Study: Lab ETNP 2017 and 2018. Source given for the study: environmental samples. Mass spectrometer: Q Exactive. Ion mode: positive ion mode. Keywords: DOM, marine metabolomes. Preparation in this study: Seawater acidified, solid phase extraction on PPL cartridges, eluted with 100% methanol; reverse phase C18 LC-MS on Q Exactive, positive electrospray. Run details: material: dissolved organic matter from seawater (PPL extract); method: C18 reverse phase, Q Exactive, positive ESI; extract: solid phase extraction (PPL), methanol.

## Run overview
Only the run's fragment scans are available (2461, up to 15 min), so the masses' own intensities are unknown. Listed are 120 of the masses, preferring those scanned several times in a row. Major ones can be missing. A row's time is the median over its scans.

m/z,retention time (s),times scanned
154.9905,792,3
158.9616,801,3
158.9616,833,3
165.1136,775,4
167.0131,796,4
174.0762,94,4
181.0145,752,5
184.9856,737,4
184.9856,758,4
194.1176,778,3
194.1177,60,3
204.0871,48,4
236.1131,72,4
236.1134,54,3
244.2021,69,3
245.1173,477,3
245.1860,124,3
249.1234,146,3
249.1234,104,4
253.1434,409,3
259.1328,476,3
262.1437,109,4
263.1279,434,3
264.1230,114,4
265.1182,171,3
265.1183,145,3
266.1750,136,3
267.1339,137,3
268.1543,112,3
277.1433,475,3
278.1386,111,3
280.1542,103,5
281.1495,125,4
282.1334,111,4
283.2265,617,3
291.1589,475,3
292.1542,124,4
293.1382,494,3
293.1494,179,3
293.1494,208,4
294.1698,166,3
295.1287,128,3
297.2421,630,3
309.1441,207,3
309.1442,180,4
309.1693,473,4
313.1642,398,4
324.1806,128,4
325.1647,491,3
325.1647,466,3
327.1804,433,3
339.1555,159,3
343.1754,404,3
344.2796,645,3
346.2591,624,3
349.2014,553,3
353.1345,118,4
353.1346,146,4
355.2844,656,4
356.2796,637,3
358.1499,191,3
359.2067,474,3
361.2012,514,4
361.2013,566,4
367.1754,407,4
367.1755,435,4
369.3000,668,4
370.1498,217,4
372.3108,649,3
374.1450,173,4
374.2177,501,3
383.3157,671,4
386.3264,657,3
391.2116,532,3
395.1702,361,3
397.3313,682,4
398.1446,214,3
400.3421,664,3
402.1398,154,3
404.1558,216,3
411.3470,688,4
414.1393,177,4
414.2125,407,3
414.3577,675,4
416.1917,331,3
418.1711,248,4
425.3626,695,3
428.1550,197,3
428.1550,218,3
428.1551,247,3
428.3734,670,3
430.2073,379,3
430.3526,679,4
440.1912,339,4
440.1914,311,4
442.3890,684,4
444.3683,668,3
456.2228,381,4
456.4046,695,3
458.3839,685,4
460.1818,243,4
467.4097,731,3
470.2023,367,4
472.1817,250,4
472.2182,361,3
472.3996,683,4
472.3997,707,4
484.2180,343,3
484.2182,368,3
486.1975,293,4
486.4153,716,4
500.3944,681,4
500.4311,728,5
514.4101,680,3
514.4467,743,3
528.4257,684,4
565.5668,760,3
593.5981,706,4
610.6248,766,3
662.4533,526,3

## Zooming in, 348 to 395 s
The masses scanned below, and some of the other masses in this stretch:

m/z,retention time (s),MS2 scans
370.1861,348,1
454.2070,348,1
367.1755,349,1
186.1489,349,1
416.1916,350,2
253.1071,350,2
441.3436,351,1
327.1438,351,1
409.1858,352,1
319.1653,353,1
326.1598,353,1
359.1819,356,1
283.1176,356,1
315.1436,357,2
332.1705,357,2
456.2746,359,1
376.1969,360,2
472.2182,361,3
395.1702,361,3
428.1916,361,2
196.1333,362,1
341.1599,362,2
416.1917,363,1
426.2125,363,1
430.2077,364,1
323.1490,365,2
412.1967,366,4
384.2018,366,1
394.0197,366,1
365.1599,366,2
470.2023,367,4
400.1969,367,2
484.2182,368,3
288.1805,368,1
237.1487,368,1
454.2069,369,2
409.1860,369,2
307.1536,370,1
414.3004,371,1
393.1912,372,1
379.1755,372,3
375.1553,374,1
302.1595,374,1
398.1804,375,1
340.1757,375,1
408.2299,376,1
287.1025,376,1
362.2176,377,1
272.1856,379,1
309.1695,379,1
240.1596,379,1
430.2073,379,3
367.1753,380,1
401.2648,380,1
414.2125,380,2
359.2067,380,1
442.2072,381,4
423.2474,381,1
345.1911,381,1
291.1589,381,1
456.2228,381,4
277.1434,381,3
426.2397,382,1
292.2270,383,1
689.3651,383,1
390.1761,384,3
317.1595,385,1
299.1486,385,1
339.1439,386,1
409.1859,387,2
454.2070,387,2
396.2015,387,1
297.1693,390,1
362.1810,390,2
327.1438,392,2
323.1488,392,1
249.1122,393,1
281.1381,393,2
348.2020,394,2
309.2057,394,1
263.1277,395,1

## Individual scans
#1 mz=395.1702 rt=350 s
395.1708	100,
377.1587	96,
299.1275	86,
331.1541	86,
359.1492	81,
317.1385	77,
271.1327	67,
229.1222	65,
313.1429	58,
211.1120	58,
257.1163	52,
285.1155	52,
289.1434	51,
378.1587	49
Composition C20H27O8+; not identified further.
Peak formulas, by exact mass: m/z 395.1708 precursor; m/z 377.1587 C20H25O7+ loss of H2O; m/z 359.1492 C20H23O6+ loss of 2 H2O; m/z 331.1541 C19H23O5+ loss of CH2O2 + H2O; m/z 317.1385 C18H21O5+ loss of C2H6O3; m/z 313.1429 C19H21O4+; m/z 299.1275 C18H19O4+; m/z 289.1434 C17H21O4+ loss of C3H6O4; m/z 271.1327 C17H19O3+ loss of C3H8O5; m/z 257.1163 C16H17O3+ loss of C4H10O5; m/z 229.1222 C15H17O2+ loss of C5H10O6; m/z 211.1120 C15H15O+ loss of C5H12O7

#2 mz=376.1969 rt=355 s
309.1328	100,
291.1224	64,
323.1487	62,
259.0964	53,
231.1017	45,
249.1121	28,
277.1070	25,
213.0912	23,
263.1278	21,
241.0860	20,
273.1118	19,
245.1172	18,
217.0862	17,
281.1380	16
Ion C17H30NO8+, likely [M+NH4]+ of C17H26O8; structure open.
Peak formulas, by exact mass: m/z 323.1487 C17H23O6+ loss of 2 H2O + NH3; m/z 309.1328 C16H21O6+; m/z 291.1224 C16H19O5+; m/z 281.1380 C15H21O5+; m/z 277.1070 C15H17O5+; m/z 273.1118 C16H17O4+; m/z 263.1278 C15H19O4+; m/z 259.0964 C15H15O4+; m/z 249.1121 C14H17O4+; m/z 245.1172 C15H17O3+; m/z 231.1017 C14H15O3+; m/z 213.0912 C14H13O2+

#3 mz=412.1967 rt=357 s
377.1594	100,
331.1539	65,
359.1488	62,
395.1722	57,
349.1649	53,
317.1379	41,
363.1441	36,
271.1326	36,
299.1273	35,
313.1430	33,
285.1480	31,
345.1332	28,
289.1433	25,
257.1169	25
Ion C20H30NO8+, likely [M+NH4]+ of C20H26O8; structure open.
Peak formulas, by exact mass: m/z 377.1594 C20H25O7+ loss of H2O + NH3; m/z 363.1441 C19H23O7+; m/z 359.1488 C20H23O6+ loss of 2 H2O + NH3; m/z 349.1649 C19H25O6+ loss of CH5NO2; m/z 345.1332 C19H21O6+; m/z 331.1539 C19H23O5+; m/z 317.1379 C18H21O5+; m/z 313.1430 C19H21O4+; m/z 299.1273 C18H19O4+; m/z 289.1433 C17H21O4+ loss of C3H9NO4; m/z 285.1480 C18H21O3+; m/z 271.1326 C17H19O3+

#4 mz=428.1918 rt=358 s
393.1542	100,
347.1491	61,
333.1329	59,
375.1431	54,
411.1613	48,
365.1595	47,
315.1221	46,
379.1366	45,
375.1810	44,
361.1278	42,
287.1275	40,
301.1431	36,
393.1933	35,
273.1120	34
Ion C20H30NO9+, likely [M+NH4]+ of C20H26O9; structure open.
Peak formulas, by exact mass: m/z 393.1542 C20H25O8+ loss of H2O + NH3; m/z 375.1431 C20H23O7+ loss of 2 H2O + NH3; m/z 365.1595 C19H25O7+ loss of CH5NO2; m/z 361.1278 C19H21O7+; m/z 347.1491 C19H23O6+; m/z 333.1329 C18H21O6+; m/z 315.1221 C18H19O5+; m/z 301.1431 C18H21O4+; m/z 287.1275 C17H19O4+

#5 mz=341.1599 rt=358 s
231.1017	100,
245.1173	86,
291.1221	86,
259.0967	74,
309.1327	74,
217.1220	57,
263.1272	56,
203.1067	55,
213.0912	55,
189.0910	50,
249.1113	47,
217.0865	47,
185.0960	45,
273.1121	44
Appears at about the same time as scan 2, and together they fit one molecule, C17H26O8, as [M+NH4]+ there and [M+H-H2O]+ here. The ion is then C17H25O7+.
Peak formulas, by exact mass: m/z 309.1327 C16H21O6+ loss of CH4O; m/z 291.1221 C16H19O5+; m/z 273.1121 C16H17O4+; m/z 263.1272 C15H19O4+ loss of C2H6O3; m/z 259.0967 C15H15O4+; m/z 249.1113 C14H17O4+ loss of C3H8O3; m/z 245.1173 C15H17O3+; m/z 231.1017 C14H15O3+; m/z 217.1220 C14H17O2+ loss of C3H8O5; m/z 213.0912 C14H13O2+; m/z 203.1067 C13H15O2+ loss of C4H10O5; m/z 189.0910 C12H13O2+ loss of C5H12O5; m/z 185.0960 C13H13O+

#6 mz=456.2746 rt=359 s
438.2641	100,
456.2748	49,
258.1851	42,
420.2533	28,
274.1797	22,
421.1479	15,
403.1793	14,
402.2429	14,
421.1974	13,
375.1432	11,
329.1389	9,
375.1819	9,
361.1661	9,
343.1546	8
Composition C27H38NO5+; not identified further.
Peak formulas, by exact mass: m/z 456.2748 precursor; m/z 438.2641 C27H36NO4+ loss of H2O; m/z 420.2533 C27H34NO3+ loss of 2 H2O; m/z 402.2429 C27H32NO2+ loss of 3 H2O; m/z 343.1546 C20H23O5+ loss of C7H15N; m/z 329.1389 C19H21O5+ loss of C8H17N; m/z 274.1797 C17H24NO2+ loss of C10H14O3; m/z 258.1851 C17H24NO+ loss of C10H14O4

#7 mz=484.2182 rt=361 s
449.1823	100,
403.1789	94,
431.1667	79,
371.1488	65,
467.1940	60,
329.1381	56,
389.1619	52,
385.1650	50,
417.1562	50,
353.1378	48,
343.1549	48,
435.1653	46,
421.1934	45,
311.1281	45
Composition C23H34NO10+; not identified further.
Peak formulas, by exact mass: m/z 449.1823 C23H29O9+ loss of H2O + NH3; m/z 435.1653 C22H27O9+; m/z 421.1934 C18H31NO10+•; m/z 385.1650 C22H25O6+; m/z 371.1488 C21H23O6+; m/z 353.1378 C21H21O5+; m/z 343.1549 C20H23O5+

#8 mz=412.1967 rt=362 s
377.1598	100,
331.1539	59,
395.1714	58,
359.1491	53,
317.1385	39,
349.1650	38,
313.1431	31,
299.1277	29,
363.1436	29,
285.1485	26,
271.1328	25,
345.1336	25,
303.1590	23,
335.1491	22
Ion C20H30NO8+, likely [M+NH4]+ of C20H26O8; structure open.
Peak formulas, by exact mass: m/z 395.1714 C20H27O8+ loss of NH3; m/z 377.1598 C20H25O7+ loss of H2O + NH3; m/z 363.1436 C19H23O7+; m/z 359.1491 C20H23O6+ loss of 2 H2O + NH3; m/z 349.1650 C19H25O6+ loss of CH5NO2; m/z 345.1336 C19H21O6+; m/z 335.1491 C18H23O6+ loss of C2H7NO2; m/z 331.1539 C19H23O5+; m/z 317.1385 C18H21O5+; m/z 313.1431 C19H21O4+; m/z 303.1590 C18H23O4+ loss of C2H7NO4; m/z 299.1277 C18H19O4+; m/z 285.1485 C18H21O3+; m/z 271.1328 C17H19O3+

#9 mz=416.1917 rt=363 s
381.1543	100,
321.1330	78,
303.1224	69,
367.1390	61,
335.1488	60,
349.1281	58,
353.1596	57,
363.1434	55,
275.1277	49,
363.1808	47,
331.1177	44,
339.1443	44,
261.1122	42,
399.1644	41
Ion C19H30NO9+, likely [M+NH4]+ of C19H26O9; structure open.
Peak formulas, by exact mass: m/z 399.1644 C19H27O9+ loss of NH3; m/z 381.1543 C19H25O8+ loss of H2O + NH3; m/z 367.1390 C18H23O8+; m/z 363.1434 C19H23O7+ loss of 2 H2O + NH3; m/z 353.1596 C18H25O7+ loss of CH5NO2; m/z 349.1281 C18H21O7+; m/z 339.1443 C17H23O7+ loss of C2H7NO2; m/z 335.1488 C18H23O6+; m/z 331.1177 C18H19O6+; m/z 321.1330 C17H21O6+; m/z 303.1224 C17H19O5+; m/z 275.1277 C16H19O4+

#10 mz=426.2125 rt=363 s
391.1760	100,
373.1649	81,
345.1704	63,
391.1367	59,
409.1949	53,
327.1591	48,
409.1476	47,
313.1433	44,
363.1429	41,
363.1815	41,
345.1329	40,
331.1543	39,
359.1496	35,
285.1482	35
Ion C21H32NO8+, likely [M+NH4]+ of C21H28O8; structure open.
Peak formulas, by exact mass: m/z 391.1760 C21H27O7+ loss of H2O + NH3; m/z 373.1649 C21H25O6+ loss of 2 H2O + NH3; m/z 363.1815 C20H27O6+ loss of CH5NO2; m/z 363.1429 C19H23O7+; m/z 359.1496 C20H23O6+; m/z 345.1704 C20H25O5+; m/z 345.1329 C19H21O6+; m/z 331.1543 C19H23O5+; m/z 327.1591 C20H23O4+; m/z 313.1433 C19H21O4+; m/z 285.1482 C18H21O3+

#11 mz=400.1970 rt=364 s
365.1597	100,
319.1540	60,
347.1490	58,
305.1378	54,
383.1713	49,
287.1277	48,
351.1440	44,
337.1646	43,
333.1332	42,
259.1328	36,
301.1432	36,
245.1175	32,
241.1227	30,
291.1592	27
Ion C19H30NO8+, likely [M+NH4]+ of C19H26O8; structure open.
Peak formulas, by exact mass: m/z 383.1713 C19H27O8+ loss of NH3; m/z 365.1597 C19H25O7+ loss of H2O + NH3; m/z 351.1440 C18H23O7+; m/z 347.1490 C19H23O6+ loss of 2 H2O + NH3; m/z 337.1646 C18H25O6+ loss of CH5NO2; m/z 333.1332 C18H21O6+; m/z 319.1540 C18H23O5+; m/z 305.1378 C17H21O5+; m/z 301.1432 C18H21O4+; m/z 291.1592 C17H23O4+ loss of C2H7NO4; m/z 287.1277 C17H19O4+; m/z 259.1328 C16H19O3+; m/z 241.1227 C16H17O2+

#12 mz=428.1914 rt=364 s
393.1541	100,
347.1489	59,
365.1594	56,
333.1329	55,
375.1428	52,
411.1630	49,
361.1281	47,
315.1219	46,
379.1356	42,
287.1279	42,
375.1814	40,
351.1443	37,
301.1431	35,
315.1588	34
Ion C20H30NO9+, likely [M+NH4]+ of C20H26O9; structure open.
Peak formulas, by exact mass: m/z 393.1541 C20H25O8+ loss of H2O + NH3; m/z 375.1428 C20H23O7+ loss of 2 H2O + NH3; m/z 365.1594 C19H25O7+ loss of CH5NO2; m/z 361.1281 C19H21O7+; m/z 351.1443 C18H23O7+ loss of C2H7NO2; m/z 347.1489 C19H23O6+; m/z 333.1329 C18H21O6+; m/z 315.1588 C19H23O4+; m/z 315.1219 C18H19O5+; m/z 301.1431 C18H21O4+; m/z 287.1279 C17H19O4+

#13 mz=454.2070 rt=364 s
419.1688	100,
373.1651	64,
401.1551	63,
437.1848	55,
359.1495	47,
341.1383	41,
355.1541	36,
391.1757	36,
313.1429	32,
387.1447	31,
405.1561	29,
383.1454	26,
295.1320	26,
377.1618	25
Ion C22H32NO9+, likely [M+NH4]+ of C22H28O9; structure open. Likely class: Prenol lipids.
Peak formulas, by exact mass: m/z 419.1688 C22H27O8+ loss of H2O + NH3; m/z 405.1561 C21H25O8+; m/z 391.1757 C21H27O7+ loss of CH5NO2; m/z 387.1447 C21H23O7+; m/z 373.1651 C21H25O6+; m/z 359.1495 C20H23O6+; m/z 355.1541 C21H23O5+; m/z 341.1383 C20H21O5+; m/z 313.1429 C19H21O4+; m/z 295.1320 C19H19O3+

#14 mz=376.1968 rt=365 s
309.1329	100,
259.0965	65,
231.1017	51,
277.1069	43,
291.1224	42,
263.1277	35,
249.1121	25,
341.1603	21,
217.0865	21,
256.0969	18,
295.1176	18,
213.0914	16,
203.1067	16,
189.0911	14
Ion C17H30NO8+, likely [M+NH4]+ of C17H26O8; structure open.
Peak formulas, by exact mass: m/z 341.1603 C17H25O7+ loss of H2O + NH3; m/z 309.1329 C16H21O6+; m/z 295.1176 C15H19O6+; m/z 291.1224 C16H19O5+; m/z 277.1069 C15H17O5+; m/z 263.1277 C15H19O4+; m/z 259.0965 C15H15O4+; m/z 249.1121 C14H17O4+; m/z 231.1017 C14H15O3+; m/z 213.0914 C14H13O2+; m/z 203.1067 C13H15O2+; m/z 189.0911 C12H13O2+

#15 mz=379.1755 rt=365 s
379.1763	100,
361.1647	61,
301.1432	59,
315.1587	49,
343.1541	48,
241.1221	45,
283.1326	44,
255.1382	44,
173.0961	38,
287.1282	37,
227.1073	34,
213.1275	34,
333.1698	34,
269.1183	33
Composition C20H27O7+; not identified further.
Peak formulas, by exact mass: m/z 379.1763 precursor; m/z 361.1647 C20H25O6+ loss of H2O; m/z 343.1541 C20H23O5+ loss of 2 H2O; m/z 333.1698 C19H25O5+ loss of CH2O2; m/z 315.1587 C19H23O4+ loss of CH2O2 + H2O; m/z 301.1432 C18H21O4+ loss of C2H6O3; m/z 287.1282 C17H19O4+ loss of C3H8O3; m/z 283.1326 C18H19O3+; m/z 269.1183 C17H17O3+; m/z 255.1382 C17H19O2+ loss of C3H8O5; m/z 241.1221 C16H17O2+ loss of C4H10O5; m/z 227.1073 C15H15O2+ loss of C5H12O5; m/z 213.1275 C15H17O+ loss of C5H10O6; m/z 173.0961 C12H13O+

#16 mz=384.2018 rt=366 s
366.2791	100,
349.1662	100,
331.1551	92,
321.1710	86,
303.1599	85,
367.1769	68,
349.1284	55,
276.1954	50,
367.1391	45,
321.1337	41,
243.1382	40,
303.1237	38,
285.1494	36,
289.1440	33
Composition C19H30NO7+; not identified further.
Peak formulas, by exact mass: m/z 331.1551 C19H23O5+ loss of 2 H2O + NH3; m/z 321.1710 C18H25O5+ loss of CH5NO2; m/z 321.1337 C17H21O6+; m/z 303.1599 C18H23O4+; m/z 303.1237 C17H19O5+; m/z 289.1440 C17H21O4+; m/z 285.1494 C18H21O3+; m/z 276.1954 C17H26NO2+ loss of C2H4O5; m/z 243.1382 C16H19O2+

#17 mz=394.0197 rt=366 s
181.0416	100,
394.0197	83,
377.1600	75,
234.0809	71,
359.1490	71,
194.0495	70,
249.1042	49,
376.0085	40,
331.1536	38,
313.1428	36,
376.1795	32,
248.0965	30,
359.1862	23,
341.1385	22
Neutral losses: H2O to 376.0085.

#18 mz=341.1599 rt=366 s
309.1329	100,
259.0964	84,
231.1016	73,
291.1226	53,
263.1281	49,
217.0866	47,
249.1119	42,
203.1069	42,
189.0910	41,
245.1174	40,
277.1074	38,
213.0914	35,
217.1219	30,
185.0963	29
Elutes with scan 2, and together they fit one molecule, C17H26O8, as [M+NH4]+ there and [M+H-H2O]+ here. The ion is then C17H25O7+.
Peak formulas, by exact mass: m/z 309.1329 C16H21O6+ loss of CH4O; m/z 291.1226 C16H19O5+; m/z 277.1074 C15H17O5+; m/z 263.1281 C15H19O4+ loss of C2H6O3; m/z 259.0964 C15H15O4+; m/z 249.1119 C14H17O4+ loss of C3H8O3; m/z 245.1174 C15H17O3+; m/z 231.1016 C14H15O3+; m/z 217.1219 C14H17O2+ loss of C3H8O5; m/z 213.0914 C14H13O2+; m/z 203.1069 C13H15O2+ loss of C4H10O5; m/z 189.0910 C12H13O2+ loss of C5H12O5; m/z 185.0963 C13H13O+

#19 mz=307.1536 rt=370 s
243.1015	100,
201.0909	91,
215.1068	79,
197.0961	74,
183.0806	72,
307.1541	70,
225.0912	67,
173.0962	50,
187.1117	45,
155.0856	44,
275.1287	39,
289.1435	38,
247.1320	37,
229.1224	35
Composition C17H23O5+; not identified further.
Peak formulas, by exact mass: m/z 307.1541 precursor; m/z 289.1435 C17H21O4+ loss of H2O; m/z 275.1287 C16H19O4+ loss of CH4O; m/z 247.1320 C15H19O3+ loss of C2H4O2; m/z 243.1015 C15H15O3+; m/z 229.1224 C15H17O2+ loss of C2H6O3; m/z 225.0912 C15H13O2+; m/z 215.1068 C14H15O2+ loss of C3H8O3; m/z 201.0909 C13H13O2+ loss of C4H10O3; m/z 197.0961 C14H13O+; m/z 187.1117 C13H15O+ loss of C4H8O4; m/z 173.0962 C12H13O+ loss of C5H10O4; m/z 155.0856 C12H11+ loss of C5H12O5

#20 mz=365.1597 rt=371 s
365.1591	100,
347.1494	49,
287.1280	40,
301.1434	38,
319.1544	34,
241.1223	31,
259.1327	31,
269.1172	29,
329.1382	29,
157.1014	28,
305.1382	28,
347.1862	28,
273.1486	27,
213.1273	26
Composition C19H25O7+; not identified further.
Peak formulas, by exact mass: m/z 365.1591 precursor; m/z 347.1494 C19H23O6+ loss of H2O; m/z 329.1382 C19H21O5+ loss of 2 H2O; m/z 319.1544 C18H23O5+ loss of CH2O2; m/z 305.1382 C17H21O5+ loss of C2H4O2; m/z 301.1434 C18H21O4+ loss of CH2O2 + H2O; m/z 287.1280 C17H19O4+ loss of C2H6O3; m/z 273.1486 C17H21O3+ loss of C2H4O4; m/z 269.1172 C17H17O3+; m/z 259.1327 C16H19O3+ loss of C3H6O4; m/z 241.1223 C16H17O2+ loss of C3H8O5; m/z 213.1273 C15H17O+ loss of C4H8O6; m/z 157.1014 C12H13+

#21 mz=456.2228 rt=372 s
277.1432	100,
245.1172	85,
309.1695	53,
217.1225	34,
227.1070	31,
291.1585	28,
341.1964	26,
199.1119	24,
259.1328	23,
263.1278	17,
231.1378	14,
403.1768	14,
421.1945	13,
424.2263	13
Ion C22H34NO9+, likely [M+NH4]+ of C22H30O9; structure open. Likely class: Prenol lipids.
Peak formulas, by exact mass: m/z 403.1768 C22H27O7+ loss of 2 H2O + NH3; m/z 341.1964 C18H29O6+ loss of C4H5NO3; m/z 309.1695 C17H25O5+ loss of C5H9NO4; m/z 291.1585 C17H23O4+ loss of C5H11NO5; m/z 277.1432 C16H21O4+ loss of C6H13NO5; m/z 263.1278 C15H19O4+ loss of C7H15NO5; m/z 259.1328 C16H19O3+ loss of C6H15NO6; m/z 245.1172 C15H17O3+; m/z 231.1378 C15H19O2+; m/z 227.1070 C15H15O2+; m/z 217.1225 C14H17O2+; m/z 199.1119 C14H15O+

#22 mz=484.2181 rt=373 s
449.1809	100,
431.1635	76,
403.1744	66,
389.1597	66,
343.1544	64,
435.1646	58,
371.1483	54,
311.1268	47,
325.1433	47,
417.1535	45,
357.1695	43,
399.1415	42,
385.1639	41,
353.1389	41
Ion C23H34NO10+, likely [M+NH4]+ of C23H30O10; structure open.
Peak formulas, by exact mass: m/z 449.1809 C23H29O9+ loss of H2O + NH3; m/z 435.1646 C22H27O9+; m/z 417.1535 C22H25O8+; m/z 403.1744 C22H27O7+; m/z 389.1597 C21H25O7+; m/z 385.1639 C22H25O6+; m/z 371.1483 C21H23O6+; m/z 357.1695 C21H25O5+; m/z 353.1389 C21H21O5+; m/z 343.1544 C20H23O5+; m/z 325.1433 C20H21O4+

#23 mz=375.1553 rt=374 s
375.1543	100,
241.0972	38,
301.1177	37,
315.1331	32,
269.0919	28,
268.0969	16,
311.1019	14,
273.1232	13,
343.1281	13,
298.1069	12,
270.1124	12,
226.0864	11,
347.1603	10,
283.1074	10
Ion C19H23N2O6+, likely [M+H]+ of C19H22N2O6; structure open.
Peak formulas, by exact mass: m/z 375.1543 precursor; m/z 347.1603 C18H23N2O5+ loss of CO; m/z 343.1281 C18H19N2O5+ loss of CH4O; m/z 315.1331 C17H19N2O4+ loss of C2H4O2; m/z 311.1019 C17H15N2O4+; m/z 301.1177 C16H17N2O4+ loss of C3H6O2; m/z 298.1069 C17H16NO4+ loss of C2H7NO2; m/z 283.1074 C16H15N2O3+ loss of C3H8O3; m/z 273.1232 C15H17N2O3+ loss of C4H6O3; m/z 270.1124 C16H16NO3+ loss of C3H7NO3; m/z 269.0919 C15H13N2O3+ loss of C4H10O3; m/z 268.0969 C16H14NO3+ loss of C3H9NO3; m/z 241.0972 C14H13N2O2+ loss of C5H10O4; m/z 226.0864 C14H12NO2+ loss of C5H11NO4

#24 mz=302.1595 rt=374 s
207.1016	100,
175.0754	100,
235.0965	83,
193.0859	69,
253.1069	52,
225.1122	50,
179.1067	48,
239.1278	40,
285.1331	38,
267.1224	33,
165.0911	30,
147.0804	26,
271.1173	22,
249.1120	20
Ion C14H24NO6+, likely [M+NH4]+ of C14H20O6; structure open.
Peak formulas, by exact mass: m/z 285.1331 C14H21O6+ loss of NH3; m/z 271.1173 C13H19O6+ loss of CH5N; m/z 267.1224 C14H19O5+ loss of H2O + NH3; m/z 253.1069 C13H17O5+; m/z 249.1120 C14H17O4+ loss of 2 H2O + NH3; m/z 239.1278 C13H19O4+ loss of CH5NO2; m/z 235.0965 C13H15O4+; m/z 225.1122 C12H17O4+ loss of C2H7NO2; m/z 207.1016 C12H15O3+; m/z 193.0859 C11H13O3+; m/z 179.1067 C11H15O2+ loss of C3H9NO4; m/z 175.0754 C11H11O2+; m/z 165.0911 C10H13O2+ loss of C4H11NO4; m/z 147.0804 C10H11O+

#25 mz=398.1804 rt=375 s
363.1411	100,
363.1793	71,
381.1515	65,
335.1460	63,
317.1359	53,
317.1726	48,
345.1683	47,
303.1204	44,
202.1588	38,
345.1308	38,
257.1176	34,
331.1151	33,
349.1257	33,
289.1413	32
Best ion formula, uncertain: C19H28NO8+. This ion alone may not settle the call.

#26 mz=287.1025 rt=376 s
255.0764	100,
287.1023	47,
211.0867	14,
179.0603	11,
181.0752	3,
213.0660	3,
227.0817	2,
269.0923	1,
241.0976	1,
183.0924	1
Ion C15H15N2O4+, likely [M+H]+ of C15H14N2O4; structure open. Likely class: Harmala alkaloids.
Ranked candidates for C15H14N2O4 [M+H]+: 0.19 COC(OC)c1nc(C(=O)O)cc2c1[nH]c1ccccc12 (in silico); 0.81 not listed
Peak formulas, by exact mass: m/z 287.1023 precursor; m/z 255.0764 C14H11N2O3+ loss of CH4O; m/z 211.0867 C13H11N2O+ loss of C2H4O3; m/z 179.0603 C12H7N2+ loss of C3H8O4

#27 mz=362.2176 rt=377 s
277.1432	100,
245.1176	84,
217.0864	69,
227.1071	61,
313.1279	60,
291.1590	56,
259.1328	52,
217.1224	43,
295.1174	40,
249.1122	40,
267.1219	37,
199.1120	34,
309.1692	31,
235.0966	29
Ion C17H32NO7+, likely [M+NH4]+ of C17H28O7; structure open.
Peak formulas, by exact mass: m/z 309.1692 C17H25O5+ loss of 2 H2O + NH3; m/z 291.1590 C17H23O4+; m/z 277.1432 C16H21O4+; m/z 267.1219 C14H19O5+; m/z 259.1328 C16H19O3+; m/z 249.1122 C14H17O4+; m/z 245.1176 C15H17O3+; m/z 217.1224 C14H17O2+; m/z 199.1120 C14H15O+

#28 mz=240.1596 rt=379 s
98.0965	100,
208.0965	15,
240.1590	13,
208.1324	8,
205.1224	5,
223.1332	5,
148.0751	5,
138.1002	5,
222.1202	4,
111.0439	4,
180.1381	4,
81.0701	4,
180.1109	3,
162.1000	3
Ion C13H22NO3+, likely [M+H]+ of C13H21NO3; structure open.
Peak formulas, by exact mass: m/z 240.1590 precursor; m/z 223.1332 C13H19O3+ loss of NH3; m/z 208.1324 C12H18NO2+ loss of CH4O; m/z 205.1224 C13H17O2+ loss of H2O + NH3; m/z 98.0965 C6H12N+ loss of C7H10O3

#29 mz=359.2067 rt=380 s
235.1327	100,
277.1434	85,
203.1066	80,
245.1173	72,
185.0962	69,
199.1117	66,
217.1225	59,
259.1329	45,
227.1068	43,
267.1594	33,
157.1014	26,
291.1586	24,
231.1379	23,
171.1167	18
Ion C18H31O7+, likely [M+H]+ of C18H30O7; structure open.
Peak formulas, by exact mass: m/z 291.1586 C17H23O4+; m/z 277.1434 C16H21O4+; m/z 267.1594 C15H23O4+ loss of C3H8O3; m/z 259.1329 C16H19O3+; m/z 245.1173 C15H17O3+; m/z 231.1379 C15H19O2+; m/z 227.1068 C15H15O2+; m/z 185.0962 C13H13O+; m/z 171.1167 C13H15+; m/z 157.1014 C12H13+

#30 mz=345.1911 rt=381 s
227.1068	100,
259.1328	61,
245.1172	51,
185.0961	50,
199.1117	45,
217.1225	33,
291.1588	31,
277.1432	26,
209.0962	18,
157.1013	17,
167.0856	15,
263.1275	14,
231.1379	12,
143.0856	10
Elutes with scan 27, and the two masses fit one molecule, C17H28O7, as [M+NH4]+ there and [M+H]+ here. So this ion is probably C17H29O7+.
Peak formulas, by exact mass: m/z 291.1588 C17H23O4+ loss of 3 H2O; m/z 277.1432 C16H21O4+; m/z 263.1275 C15H19O4+; m/z 259.1328 C16H19O3+; m/z 245.1172 C15H17O3+; m/z 231.1379 C15H19O2+; m/z 227.1068 C15H15O2+; m/z 217.1225 C14H17O2+; m/z 199.1117 C14H15O+; m/z 185.0961 C13H13O+; m/z 167.0856 C13H11+; m/z 157.1013 C12H13+; m/z 143.0856 C11H11+

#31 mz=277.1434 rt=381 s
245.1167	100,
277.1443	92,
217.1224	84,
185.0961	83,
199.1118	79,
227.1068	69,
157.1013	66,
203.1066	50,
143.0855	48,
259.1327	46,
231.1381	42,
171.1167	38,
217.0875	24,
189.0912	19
Composition C16H21O4+; not identified further.
Peak formulas, by exact mass: m/z 277.1443 precursor; m/z 259.1327 C16H19O3+ loss of H2O; m/z 245.1167 C15H17O3+ loss of CH4O; m/z 231.1381 C15H19O2+ loss of CH2O2; m/z 227.1068 C15H15O2+; m/z 217.1224 C14H17O2+ loss of C2H4O2; m/z 203.1066 C13H15O2+ loss of C3H6O2; m/z 199.1118 C14H15O+ loss of C2H6O3; m/z 189.0912 C12H13O2+ loss of C4H8O2; m/z 185.0961 C13H13O+ loss of C3H8O3; m/z 171.1167 C13H15+ loss of C3H6O4; m/z 157.1013 C12H13+ loss of C4H8O4; m/z 143.0855 C11H11+ loss of C5H10O4

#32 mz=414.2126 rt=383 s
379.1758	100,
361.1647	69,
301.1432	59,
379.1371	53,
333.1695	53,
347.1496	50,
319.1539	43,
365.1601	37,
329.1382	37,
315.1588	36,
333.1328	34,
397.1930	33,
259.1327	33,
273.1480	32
Ion C20H32NO8+, likely [M+NH4]+ of C20H28O8; structure open.
Peak formulas, by exact mass: m/z 379.1758 C20H27O7+ loss of H2O + NH3; m/z 365.1601 C19H25O7+; m/z 361.1647 C20H25O6+ loss of 2 H2O + NH3; m/z 347.1496 C19H23O6+; m/z 333.1695 C19H25O5+; m/z 333.1328 C18H21O6+; m/z 329.1382 C19H21O5+; m/z 319.1539 C18H23O5+; m/z 315.1588 C19H23O4+; m/z 301.1432 C18H21O4+; m/z 273.1480 C17H21O3+

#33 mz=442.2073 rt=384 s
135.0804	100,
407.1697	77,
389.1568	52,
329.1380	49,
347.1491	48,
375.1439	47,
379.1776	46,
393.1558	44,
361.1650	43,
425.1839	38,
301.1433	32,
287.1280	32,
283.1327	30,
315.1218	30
Composition C21H32NO9+; not identified further.
Peak formulas, by exact mass: m/z 407.1697 C21H27O8+ loss of H2O + NH3; m/z 393.1558 C20H25O8+; m/z 375.1439 C20H23O7+; m/z 361.1650 C20H25O6+; m/z 347.1491 C19H23O6+; m/z 329.1380 C19H21O5+; m/z 315.1218 C18H19O5+; m/z 301.1433 C18H21O4+; m/z 283.1327 C18H19O3+; m/z 135.0804 C9H11O+

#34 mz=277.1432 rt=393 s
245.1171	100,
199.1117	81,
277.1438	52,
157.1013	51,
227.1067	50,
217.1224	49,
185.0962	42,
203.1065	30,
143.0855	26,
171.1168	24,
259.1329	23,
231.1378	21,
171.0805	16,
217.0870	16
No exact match. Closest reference: Psilostachyin B, C=C1C(=O)OC2C1CCC(C)=C1CCC(=O)OC12C ([M+H]+ 263.1278), shifted by +14.0157 (+CH2). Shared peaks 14, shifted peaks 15. Formula C16H20O4, [M+H]+. The link is tentative.
Peak formulas, by exact mass: m/z 277.1438 precursor; m/z 259.1329 C16H19O3+ loss of H2O; m/z 245.1171 C15H17O3+ loss of CH4O; m/z 231.1378 C15H19O2+ loss of CH2O2; m/z 227.1067 C15H15O2+; m/z 217.1224 C14H17O2+ loss of C2H4O2; m/z 203.1065 C13H15O2+ loss of C3H6O2; m/z 199.1117 C14H15O+ loss of C2H6O3; m/z 185.0962 C13H13O+ loss of C3H8O3; m/z 171.1168 C13H15+ loss of C3H6O4; m/z 157.1013 C12H13+ loss of C4H8O4; m/z 143.0855 C11H11+ loss of C5H10O4

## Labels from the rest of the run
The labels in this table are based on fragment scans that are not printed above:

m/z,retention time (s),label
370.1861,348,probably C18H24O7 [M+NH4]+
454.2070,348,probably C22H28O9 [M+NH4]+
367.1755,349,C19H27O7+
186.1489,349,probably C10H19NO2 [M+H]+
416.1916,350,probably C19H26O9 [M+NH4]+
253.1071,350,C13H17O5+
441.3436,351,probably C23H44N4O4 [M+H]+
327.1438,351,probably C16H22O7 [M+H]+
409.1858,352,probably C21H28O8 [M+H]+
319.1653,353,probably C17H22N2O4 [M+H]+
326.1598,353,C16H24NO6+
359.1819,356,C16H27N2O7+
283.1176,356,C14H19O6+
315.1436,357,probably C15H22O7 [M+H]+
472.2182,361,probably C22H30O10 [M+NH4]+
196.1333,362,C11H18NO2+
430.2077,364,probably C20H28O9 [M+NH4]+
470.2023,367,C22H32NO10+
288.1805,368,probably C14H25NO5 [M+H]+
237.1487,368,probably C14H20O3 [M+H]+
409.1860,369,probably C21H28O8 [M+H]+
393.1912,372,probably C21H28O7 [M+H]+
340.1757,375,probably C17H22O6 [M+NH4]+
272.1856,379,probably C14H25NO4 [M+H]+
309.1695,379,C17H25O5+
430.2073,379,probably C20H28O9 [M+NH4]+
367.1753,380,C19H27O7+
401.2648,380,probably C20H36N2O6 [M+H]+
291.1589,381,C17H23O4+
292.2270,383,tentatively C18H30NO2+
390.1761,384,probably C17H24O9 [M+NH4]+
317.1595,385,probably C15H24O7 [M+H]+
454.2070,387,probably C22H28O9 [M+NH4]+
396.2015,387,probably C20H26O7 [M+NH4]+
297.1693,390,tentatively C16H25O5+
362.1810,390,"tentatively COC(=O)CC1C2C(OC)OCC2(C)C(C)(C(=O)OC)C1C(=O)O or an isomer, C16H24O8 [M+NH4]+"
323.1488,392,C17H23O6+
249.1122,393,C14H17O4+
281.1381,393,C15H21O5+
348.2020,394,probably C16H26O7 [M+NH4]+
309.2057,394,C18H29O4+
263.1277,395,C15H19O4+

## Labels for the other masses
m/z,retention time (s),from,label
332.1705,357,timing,probably [M+NH4]+ of the molecule that gives 315.1436 (C15H22O7)
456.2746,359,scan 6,C27H38NO5+
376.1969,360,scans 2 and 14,probably C17H26O8 [M+NH4]+
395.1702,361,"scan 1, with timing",probably [M+H-H2O]+ of the molecule that gives 430.2077 (C20H28O9)
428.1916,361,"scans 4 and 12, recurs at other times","probably C20H26O9 [M+NH4]+ (perhaps background, or a peak's tail)"
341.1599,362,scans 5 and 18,probably C17H24O7 [M+H]+
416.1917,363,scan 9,probably C19H26O9 [M+NH4]+
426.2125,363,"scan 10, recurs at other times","probably C21H28O8 [M+NH4]+ (perhaps background, or a peak's tail)"
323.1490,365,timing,probably [M+H-H2O]+ of the molecule that gives 341.1599 (C17H24O7)
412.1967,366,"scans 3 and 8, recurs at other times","probably C20H26O8 [M+NH4]+ (perhaps background, or a peak's tail)"
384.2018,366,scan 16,C19H30NO7+
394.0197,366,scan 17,not assigned
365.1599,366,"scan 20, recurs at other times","C19H25O7+ (perhaps background, or a peak's tail)"
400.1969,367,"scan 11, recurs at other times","probably C19H26O8 [M+NH4]+ (perhaps background, or a peak's tail)"
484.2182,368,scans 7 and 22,probably C23H30O10 [M+NH4]+
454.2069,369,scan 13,probably C22H28O9 [M+NH4]+
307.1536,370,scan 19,C17H23O5+
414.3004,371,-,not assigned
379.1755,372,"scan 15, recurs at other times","C20H27O7+ (perhaps background, or a peak's tail)"
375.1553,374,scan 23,probably C19H22N2O6 [M+H]+
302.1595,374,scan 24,probably C14H20O6 [M+NH4]+
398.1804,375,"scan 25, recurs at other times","tentatively C19H28NO8+ (perhaps background, or a peak's tail)"
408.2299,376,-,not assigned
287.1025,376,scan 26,probably C15H14N2O4 [M+H]+
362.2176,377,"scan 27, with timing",probably [M+NH4]+ of the molecule that gives 345.1911 (C17H28O7)
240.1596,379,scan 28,probably C13H21NO3 [M+H]+
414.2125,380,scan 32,probably C20H28O8 [M+NH4]+
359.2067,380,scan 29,probably C18H30O7 [M+H]+
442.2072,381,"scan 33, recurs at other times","C21H32NO9+ (perhaps background, or a peak's tail)"
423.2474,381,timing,probably [M+Na]+ of the molecule that gives 401.2648 (C20H36N2O6)
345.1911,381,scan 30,probably C17H28O7 [M+H]+
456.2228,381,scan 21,probably C22H30O9 [M+NH4]+
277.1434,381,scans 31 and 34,probably C16H20O4 [M+H]+
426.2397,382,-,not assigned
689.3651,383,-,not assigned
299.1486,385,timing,probably [M+H-H2O]+ of the molecule that gives 317.1595 (C15H24O7)
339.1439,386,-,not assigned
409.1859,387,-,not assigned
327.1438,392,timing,probably [M+H-H2O]+ of the molecule that gives 362.1810 (C16H24O8)

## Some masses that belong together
- At 357 s, 2 masses probably come from one molecule, C15H22O7: 315.1436 [M+H]+ and 332.1705 [M+NH4]+.
- At 362 s, 2 masses probably come from one molecule, C17H24O7: 341.1599 [M+H]+ and 323.1490 [M+H-H2O]+.
- At 364 s, 2 masses probably come from one molecule, C20H28O9: 430.2077 [M+NH4]+ and 395.1702 [M+H-H2O]+.
- At 380 s, 2 masses probably come from one molecule, C20H36N2O6: 401.2648 [M+H]+ and 423.2474 [M+Na]+.
- At 381 s, 2 masses probably come from one molecule, C17H28O7: 345.1911 [M+H]+ and 362.2176 [M+NH4]+.
- At 385 s, 2 masses probably come from one molecule, C15H24O7: 317.1595 [M+H]+ and 299.1486 [M+H-H2O]+.
- At 390 s, 2 masses probably come from one molecule, tentatively COC(=O)CC1C2C(OC)OCC2(C)C(C)(C(=O)OC)C1C(=O)O or an isomer (C16H24O8): 362.1810 [M+NH4]+ and 327.1438 [M+H-H2O]+.